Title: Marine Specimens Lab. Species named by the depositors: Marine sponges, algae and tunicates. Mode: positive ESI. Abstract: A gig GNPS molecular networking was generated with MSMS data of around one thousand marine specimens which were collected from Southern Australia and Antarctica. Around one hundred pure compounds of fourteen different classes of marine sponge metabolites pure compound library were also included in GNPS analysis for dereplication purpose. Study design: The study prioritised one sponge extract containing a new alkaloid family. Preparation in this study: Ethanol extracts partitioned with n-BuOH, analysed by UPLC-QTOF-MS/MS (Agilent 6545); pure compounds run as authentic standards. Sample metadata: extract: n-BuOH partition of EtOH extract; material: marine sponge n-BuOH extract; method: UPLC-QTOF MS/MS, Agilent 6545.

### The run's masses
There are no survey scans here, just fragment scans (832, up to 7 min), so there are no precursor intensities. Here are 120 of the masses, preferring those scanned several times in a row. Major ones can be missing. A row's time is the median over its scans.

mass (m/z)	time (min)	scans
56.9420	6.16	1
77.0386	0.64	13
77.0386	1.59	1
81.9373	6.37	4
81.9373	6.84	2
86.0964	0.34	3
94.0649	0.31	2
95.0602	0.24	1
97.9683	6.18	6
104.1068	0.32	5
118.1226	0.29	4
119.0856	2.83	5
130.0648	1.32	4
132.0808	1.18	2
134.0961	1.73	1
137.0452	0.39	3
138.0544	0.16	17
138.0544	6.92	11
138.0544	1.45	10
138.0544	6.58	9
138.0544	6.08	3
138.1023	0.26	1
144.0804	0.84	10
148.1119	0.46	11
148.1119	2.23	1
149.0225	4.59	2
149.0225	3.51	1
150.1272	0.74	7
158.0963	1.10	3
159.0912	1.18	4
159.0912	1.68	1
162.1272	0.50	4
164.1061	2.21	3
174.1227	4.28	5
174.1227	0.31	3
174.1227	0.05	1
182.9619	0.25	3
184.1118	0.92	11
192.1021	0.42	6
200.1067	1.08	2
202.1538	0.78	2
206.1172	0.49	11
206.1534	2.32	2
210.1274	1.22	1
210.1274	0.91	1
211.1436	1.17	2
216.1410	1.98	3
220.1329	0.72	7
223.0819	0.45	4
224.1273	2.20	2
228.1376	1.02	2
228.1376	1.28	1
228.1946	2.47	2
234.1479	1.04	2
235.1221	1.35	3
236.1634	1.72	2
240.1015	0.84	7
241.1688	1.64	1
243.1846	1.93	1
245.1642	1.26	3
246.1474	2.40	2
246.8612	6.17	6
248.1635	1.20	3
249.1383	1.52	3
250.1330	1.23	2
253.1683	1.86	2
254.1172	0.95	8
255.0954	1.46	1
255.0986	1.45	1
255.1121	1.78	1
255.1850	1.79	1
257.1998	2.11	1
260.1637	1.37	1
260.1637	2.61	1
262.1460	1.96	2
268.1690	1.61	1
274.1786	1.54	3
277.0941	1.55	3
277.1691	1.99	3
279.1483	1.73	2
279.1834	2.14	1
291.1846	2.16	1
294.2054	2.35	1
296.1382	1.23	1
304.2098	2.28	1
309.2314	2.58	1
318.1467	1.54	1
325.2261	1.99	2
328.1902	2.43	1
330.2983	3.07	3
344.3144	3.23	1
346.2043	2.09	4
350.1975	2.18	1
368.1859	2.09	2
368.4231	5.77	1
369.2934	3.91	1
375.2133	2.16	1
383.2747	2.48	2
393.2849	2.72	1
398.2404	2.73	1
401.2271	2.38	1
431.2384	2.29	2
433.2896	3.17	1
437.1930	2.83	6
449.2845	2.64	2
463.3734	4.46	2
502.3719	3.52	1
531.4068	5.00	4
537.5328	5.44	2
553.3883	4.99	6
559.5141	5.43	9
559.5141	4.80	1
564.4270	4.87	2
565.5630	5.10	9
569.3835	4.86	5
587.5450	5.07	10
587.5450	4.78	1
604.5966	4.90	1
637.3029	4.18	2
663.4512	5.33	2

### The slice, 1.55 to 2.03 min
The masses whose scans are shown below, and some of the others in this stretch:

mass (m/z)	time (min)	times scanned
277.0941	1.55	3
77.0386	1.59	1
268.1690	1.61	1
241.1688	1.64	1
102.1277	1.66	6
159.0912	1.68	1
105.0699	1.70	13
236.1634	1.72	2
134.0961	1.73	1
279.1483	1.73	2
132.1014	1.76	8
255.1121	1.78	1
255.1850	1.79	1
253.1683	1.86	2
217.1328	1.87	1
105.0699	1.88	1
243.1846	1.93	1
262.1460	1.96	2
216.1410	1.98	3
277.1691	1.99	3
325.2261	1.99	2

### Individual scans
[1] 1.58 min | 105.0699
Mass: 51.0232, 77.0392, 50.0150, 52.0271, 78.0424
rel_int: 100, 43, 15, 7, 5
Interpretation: The ion is C8H9+. (p = 1.00).
Peaks: 51.0232 C4H3+ (loss of C4H6); 77.0392 C6H5+ (loss of C2H4)

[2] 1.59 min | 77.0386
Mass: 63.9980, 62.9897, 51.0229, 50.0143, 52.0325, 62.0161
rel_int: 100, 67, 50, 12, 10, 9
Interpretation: Ion formula probably C6H5+. This scan alone may not settle the call. Much of the strong signal is not assigned to this ion.

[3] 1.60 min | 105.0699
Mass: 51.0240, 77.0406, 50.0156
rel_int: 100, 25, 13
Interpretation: The ion is C8H9+. (p = 1.00).
Peaks: 51.0240 C4H3+ (loss of C4H6)

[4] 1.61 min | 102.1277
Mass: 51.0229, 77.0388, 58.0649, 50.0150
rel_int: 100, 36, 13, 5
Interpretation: The ion is C6H16N+. This scan alone may not settle the call.

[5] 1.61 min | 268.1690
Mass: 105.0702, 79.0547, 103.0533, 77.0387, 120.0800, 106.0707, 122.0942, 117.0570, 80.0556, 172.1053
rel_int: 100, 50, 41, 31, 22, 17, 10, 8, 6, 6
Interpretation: C18H22NO+; most likely C18H21NO as [M+H]+. No structure assigned. (p = 0.96).
Peaks: 77.0387 C6H5+; 79.0547 C6H7+; 103.0533 C8H7+; 105.0702 C8H9+; 120.0800 C8H10N+

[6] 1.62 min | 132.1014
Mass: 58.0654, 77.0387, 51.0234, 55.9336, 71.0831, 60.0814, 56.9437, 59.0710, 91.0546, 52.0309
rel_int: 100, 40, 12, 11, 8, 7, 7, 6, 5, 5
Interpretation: The ion is C6H14NO2+. This scan alone may not settle the call. (p = 0.98).
Peaks: 51.0234 C4H3+; 58.0654 C3H8N+ (loss of C3H6O2); 60.0814 C3H10N+ (loss of C3H4O2)

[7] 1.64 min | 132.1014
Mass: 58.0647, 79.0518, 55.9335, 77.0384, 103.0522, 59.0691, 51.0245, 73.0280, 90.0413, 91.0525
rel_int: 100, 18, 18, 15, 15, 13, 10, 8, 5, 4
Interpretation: The ion is C6H14NO2+. This scan alone may not settle the call. (p = 0.98).
Peaks: 58.0647 C3H8N+ (loss of C3H6O2); 73.0280 C3H5O2+ (loss of C3H9N)

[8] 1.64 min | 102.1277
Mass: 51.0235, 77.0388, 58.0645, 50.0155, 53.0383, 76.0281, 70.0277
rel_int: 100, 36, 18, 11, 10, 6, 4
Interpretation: C6H16N+; most likely C6H15N as [M+H]+. No structure assigned.

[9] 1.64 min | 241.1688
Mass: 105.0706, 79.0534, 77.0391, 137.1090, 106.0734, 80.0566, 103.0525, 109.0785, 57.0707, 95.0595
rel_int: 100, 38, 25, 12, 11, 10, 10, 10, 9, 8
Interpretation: Ion formula probably C16H21N2+. (p = 0.83).
Peaks: 57.0707 C4H9+; 77.0391 C6H5+; 79.0534 C6H7+; 95.0595 C5H7N2+; 105.0706 C8H9+

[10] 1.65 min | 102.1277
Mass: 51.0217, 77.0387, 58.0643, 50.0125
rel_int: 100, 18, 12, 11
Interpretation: The ion is C6H16N+. This scan alone may not settle the call.

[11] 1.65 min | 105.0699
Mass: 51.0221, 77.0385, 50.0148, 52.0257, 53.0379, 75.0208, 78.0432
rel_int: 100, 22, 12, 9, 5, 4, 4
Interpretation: The ion is C8H9+. (p = 1.00).
Peaks: 51.0221 C4H3+ (loss of C4H6); 53.0379 C4H5+ (loss of C4H4); 77.0385 C6H5+ (loss of C2H4)

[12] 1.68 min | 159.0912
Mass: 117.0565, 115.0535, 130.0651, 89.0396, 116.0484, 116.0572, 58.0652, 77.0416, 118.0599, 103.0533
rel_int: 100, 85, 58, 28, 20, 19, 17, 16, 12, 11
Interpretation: C10H11N2+; most likely C10H10N2 as [M+H]+. No structure assigned. (p = 0.94).
Peaks: 89.0396 C7H5+ (loss of C3H6N2); 103.0533 C8H7+ (loss of C2H4N2); 115.0535 C9H7+ (loss of CH4N2); 116.0484 C8H6N+ (loss of C2H5N); 130.0651 C9H8N+ (loss of CH3N)

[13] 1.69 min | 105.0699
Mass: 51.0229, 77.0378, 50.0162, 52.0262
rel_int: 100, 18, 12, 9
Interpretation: The ion is C8H9+. (p = 1.00).
Peaks: 51.0229 C4H3+ (loss of C4H6); 77.0378 C6H5+ (loss of C2H4)

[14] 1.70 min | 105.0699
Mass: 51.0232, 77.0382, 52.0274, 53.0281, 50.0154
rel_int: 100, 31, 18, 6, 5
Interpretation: The ion is C8H9+. (p = 1.00).
Peaks: 51.0232 C4H3+ (loss of C4H6); 77.0382 C6H5+ (loss of C2H4)

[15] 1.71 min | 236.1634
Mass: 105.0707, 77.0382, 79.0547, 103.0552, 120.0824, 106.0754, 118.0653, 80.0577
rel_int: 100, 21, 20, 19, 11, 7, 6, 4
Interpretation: The ion is C14H22NO2+. (p = 0.97).
Peaks: 77.0382 C6H5+; 79.0547 C6H7+; 103.0552 C8H7+; 105.0707 C8H9+; 118.0653 C8H8N+

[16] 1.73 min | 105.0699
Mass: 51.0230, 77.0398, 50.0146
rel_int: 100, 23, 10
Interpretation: The ion is C8H9+. (p = 1.00).
Peaks: 51.0230 C4H3+ (loss of C4H6); 77.0398 C6H5+ (loss of C2H4)

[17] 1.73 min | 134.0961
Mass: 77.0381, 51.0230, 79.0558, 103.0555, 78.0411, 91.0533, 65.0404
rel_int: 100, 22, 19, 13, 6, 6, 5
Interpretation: The ion is C9H12N+. (p = 0.98).
Peaks: 51.0230 C4H3+ (loss of C5H9N); 77.0381 C6H5+ (loss of C3H7N); 91.0533 C7H7+ (loss of C2H5N); 103.0555 C8H7+ (loss of CH5N)

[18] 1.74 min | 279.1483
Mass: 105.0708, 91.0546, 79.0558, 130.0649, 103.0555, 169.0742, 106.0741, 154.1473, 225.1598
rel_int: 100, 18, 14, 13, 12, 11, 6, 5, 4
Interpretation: C18H19N2O+; most likely C18H18N2O as [M+H]+. No structure assigned. (p = 0.81).
Peaks: 91.0546 C7H7+; 103.0555 C8H7+; 105.0708 C8H9+; 130.0649 C9H8N+

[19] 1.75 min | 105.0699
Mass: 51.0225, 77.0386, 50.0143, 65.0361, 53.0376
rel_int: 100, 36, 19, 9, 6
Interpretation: The ion is C8H9+. (p = 1.00).
Peaks: 51.0225 C4H3+ (loss of C4H6); 53.0376 C4H5+ (loss of C4H4); 77.0386 C6H5+ (loss of C2H4)

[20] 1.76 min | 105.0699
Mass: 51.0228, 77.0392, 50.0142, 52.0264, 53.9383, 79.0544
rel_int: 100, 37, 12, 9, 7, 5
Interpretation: The ion is C8H9+. (p = 1.00).
Peaks: 51.0228 C4H3+ (loss of C4H6); 77.0392 C6H5+ (loss of C2H4); 79.0544 C6H7+ (loss of C2H2)

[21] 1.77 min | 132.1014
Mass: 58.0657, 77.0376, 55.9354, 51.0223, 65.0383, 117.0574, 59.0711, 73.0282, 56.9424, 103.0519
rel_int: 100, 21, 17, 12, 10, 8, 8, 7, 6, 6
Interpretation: The ion is C6H14NO2+. (p = 1.00). Likely class: Carboxylic acids and derivatives.
Peaks: 51.0223 C4H3+; 58.0657 C3H8N+ (loss of C3H6O2); 65.0383 C5H5+; 73.0282 C3H5O2+ (loss of C3H9N)

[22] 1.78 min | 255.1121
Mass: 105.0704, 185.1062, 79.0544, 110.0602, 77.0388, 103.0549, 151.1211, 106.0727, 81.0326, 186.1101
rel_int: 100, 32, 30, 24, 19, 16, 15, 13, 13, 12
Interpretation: Ion formula probably C15H15N2O2+. (p = 0.60).
Peaks: 77.0388 C6H5+; 79.0544 C6H7+; 81.0326 C5H5O+; 103.0549 C8H7+; 105.0704 C8H9+; 110.0602 C6H8NO+; 185.1062 C12H13N2+ (loss of C3H2O2)

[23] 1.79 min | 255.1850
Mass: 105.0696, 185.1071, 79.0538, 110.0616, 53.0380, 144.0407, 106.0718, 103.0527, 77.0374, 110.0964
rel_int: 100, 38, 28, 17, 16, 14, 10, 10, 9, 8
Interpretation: Ion formula probably C17H23N2+. (p = 0.65).
Peaks: 53.0380 C4H5+; 77.0374 C6H5+; 79.0538 C6H7+; 103.0527 C8H7+; 105.0696 C8H9+; 110.0964 C7H12N+; 185.1071 C12H13N2+ (loss of C5H10)

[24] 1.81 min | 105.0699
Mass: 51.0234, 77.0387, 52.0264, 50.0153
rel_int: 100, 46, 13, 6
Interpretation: The ion is C8H9+. (p = 1.00).
Peaks: 51.0234 C4H3+ (loss of C4H6); 77.0387 C6H5+ (loss of C2H4)

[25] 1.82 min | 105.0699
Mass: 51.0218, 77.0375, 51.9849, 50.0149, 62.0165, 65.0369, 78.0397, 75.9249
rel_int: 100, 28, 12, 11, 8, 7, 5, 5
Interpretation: The ion is C8H9+. (p = 1.00).
Peaks: 51.0218 C4H3+ (loss of C4H6); 77.0375 C6H5+ (loss of C2H4)

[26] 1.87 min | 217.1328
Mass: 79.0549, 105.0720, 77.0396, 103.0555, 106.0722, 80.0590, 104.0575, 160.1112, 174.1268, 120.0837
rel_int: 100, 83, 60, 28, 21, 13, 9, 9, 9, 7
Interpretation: C13H17N2O+; most likely C13H16N2O as [M+H]+. No structure assigned. (p = 0.83). Likely class: Benzene and substituted derivatives.
Peaks: 77.0396 C6H5+; 79.0549 C6H7+; 103.0555 C8H7+; 160.1112 C11H14N+ (loss of C2H3NO); 174.1268 C12H16N+ (loss of HNCO)

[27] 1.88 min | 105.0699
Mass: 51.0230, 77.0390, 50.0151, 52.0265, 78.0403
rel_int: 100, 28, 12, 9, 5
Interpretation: The ion is C8H9+. (p = 1.00).
Peaks: 51.0230 C4H3+ (loss of C4H6); 77.0390 C6H5+ (loss of C2H4)

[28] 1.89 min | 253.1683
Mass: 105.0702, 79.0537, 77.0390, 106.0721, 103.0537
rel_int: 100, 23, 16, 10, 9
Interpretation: The ion is C17H21N2+. (p = 0.96).
Peaks: 77.0390 C6H5+; 79.0537 C6H7+; 103.0537 C8H7+; 105.0702 C8H9+

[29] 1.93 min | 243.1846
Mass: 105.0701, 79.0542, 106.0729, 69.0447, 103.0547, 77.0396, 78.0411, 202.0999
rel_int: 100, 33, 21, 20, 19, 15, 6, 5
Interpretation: The ion is C16H23N2+. (p = 0.99).
Peaks: 69.0447 C3H5N2+; 77.0396 C6H5+; 79.0542 C6H7+; 103.0547 C8H7+; 105.0701 C8H9+

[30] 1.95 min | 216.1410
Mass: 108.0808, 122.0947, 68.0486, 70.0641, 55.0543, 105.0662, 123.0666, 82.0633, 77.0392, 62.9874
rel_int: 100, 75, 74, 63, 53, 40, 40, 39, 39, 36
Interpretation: Small ions: 70.0641 C4H8N+, 55.0543 C4H7+. Commonly read as 70.0641 (proline immonium), though other structures fit.

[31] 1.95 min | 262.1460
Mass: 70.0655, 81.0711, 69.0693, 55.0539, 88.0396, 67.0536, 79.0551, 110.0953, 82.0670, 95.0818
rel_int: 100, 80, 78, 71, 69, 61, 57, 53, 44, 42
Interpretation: Ranked ion formulas (unconfirmed): C12H24NO3S+, score 0.70. If right, neutral C12H23NO3S, [M+H]+. Under C12H24NO3S+: fragment formulas: 110.0953 C7H12N+, 88.0396 C3H6NO2+, 81.0711 C6H9+, 79.0551 C6H7+, 70.0655 C4H8N+, 69.0693 C5H9+, 67.0536 C5H7+, 55.0539 C4H7+. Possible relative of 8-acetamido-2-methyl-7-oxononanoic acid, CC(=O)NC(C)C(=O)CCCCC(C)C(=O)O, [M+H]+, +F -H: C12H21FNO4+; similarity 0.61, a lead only.

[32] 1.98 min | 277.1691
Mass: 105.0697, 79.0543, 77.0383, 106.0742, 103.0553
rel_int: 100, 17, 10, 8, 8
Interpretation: The ion is C19H21N2+. (p = 0.99).
Peaks: 77.0383 C6H5+; 79.0543 C6H7+; 103.0553 C8H7+; 105.0697 C8H9+

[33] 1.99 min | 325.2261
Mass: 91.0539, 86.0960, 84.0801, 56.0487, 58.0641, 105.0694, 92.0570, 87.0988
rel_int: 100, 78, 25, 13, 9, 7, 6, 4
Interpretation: C21H29N2O, seen as [M]+. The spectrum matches Denatonium, CC[N+](CC)(CC(=O)Nc1c(C)cccc1C)Cc1ccccc1 (MSI level 2). Stereochemistry is not determined. (Organic acids and derivatives / Carboxylic acids and derivatives).
Peaks: 56.0487 C3H6N+; 58.0641 C3H8N+; 84.0801 C5H10N+; 86.0960 C5H12N+; 91.0539 C7H7+ benzyl/tropylium

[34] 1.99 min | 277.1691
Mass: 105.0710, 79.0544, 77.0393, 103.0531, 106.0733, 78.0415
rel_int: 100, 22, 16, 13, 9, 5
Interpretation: The ion is C19H21N2+. (p = 0.99).
Peaks: 77.0393 C6H5+; 79.0544 C6H7+; 103.0531 C8H7+; 105.0710 C8H9+

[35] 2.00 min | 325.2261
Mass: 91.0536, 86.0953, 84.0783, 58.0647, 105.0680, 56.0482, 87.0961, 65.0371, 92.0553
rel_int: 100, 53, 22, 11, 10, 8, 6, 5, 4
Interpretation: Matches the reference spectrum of Denatonium. Formula C21H29N2O, ion [M]+, structure CC[N+](CC)(CC(=O)Nc1c(C)cccc1C)Cc1ccccc1. Compound class: Carboxylic acids and derivatives.
Peaks: 56.0482 C3H6N+; 58.0647 C3H8N+; 65.0371 C5H5+; 86.0953 C5H12N+; 91.0536 C7H7+ benzyl/tropylium

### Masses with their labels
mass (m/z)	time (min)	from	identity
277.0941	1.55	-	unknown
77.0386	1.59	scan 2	tentatively C6H5+ (the spectrum may be mixed)
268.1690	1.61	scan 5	probably C18H21NO [M+H]+
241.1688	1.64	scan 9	tentatively C16H21N2+
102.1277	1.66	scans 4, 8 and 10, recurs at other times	probably C6H15N [M+H]+ (perhaps background, or a peak's tail)
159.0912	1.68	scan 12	probably C10H10N2 [M+H]+
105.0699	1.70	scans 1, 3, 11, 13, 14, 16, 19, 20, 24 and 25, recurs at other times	C8H9+ (perhaps background, or a peak's tail)
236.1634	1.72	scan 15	C14H22NO2+
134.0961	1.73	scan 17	C9H12N+
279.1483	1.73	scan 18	probably C18H18N2O [M+H]+
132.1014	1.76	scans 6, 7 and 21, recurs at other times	probably C6H14NO2+ (perhaps background, or a peak's tail)
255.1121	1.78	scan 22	tentatively C15H15N2O2+
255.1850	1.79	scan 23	tentatively C17H23N2+
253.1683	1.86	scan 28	C17H21N2+
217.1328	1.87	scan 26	probably C13H16N2O [M+H]+
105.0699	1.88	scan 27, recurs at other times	C8H9+ (perhaps background, or a peak's tail)
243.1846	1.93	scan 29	C16H23N2+
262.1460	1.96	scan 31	unknown
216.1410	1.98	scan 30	unknown
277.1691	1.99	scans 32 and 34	C19H21N2+
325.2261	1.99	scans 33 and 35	putatively Denatonium, C21H29N2O [M]+, usually a lab contaminant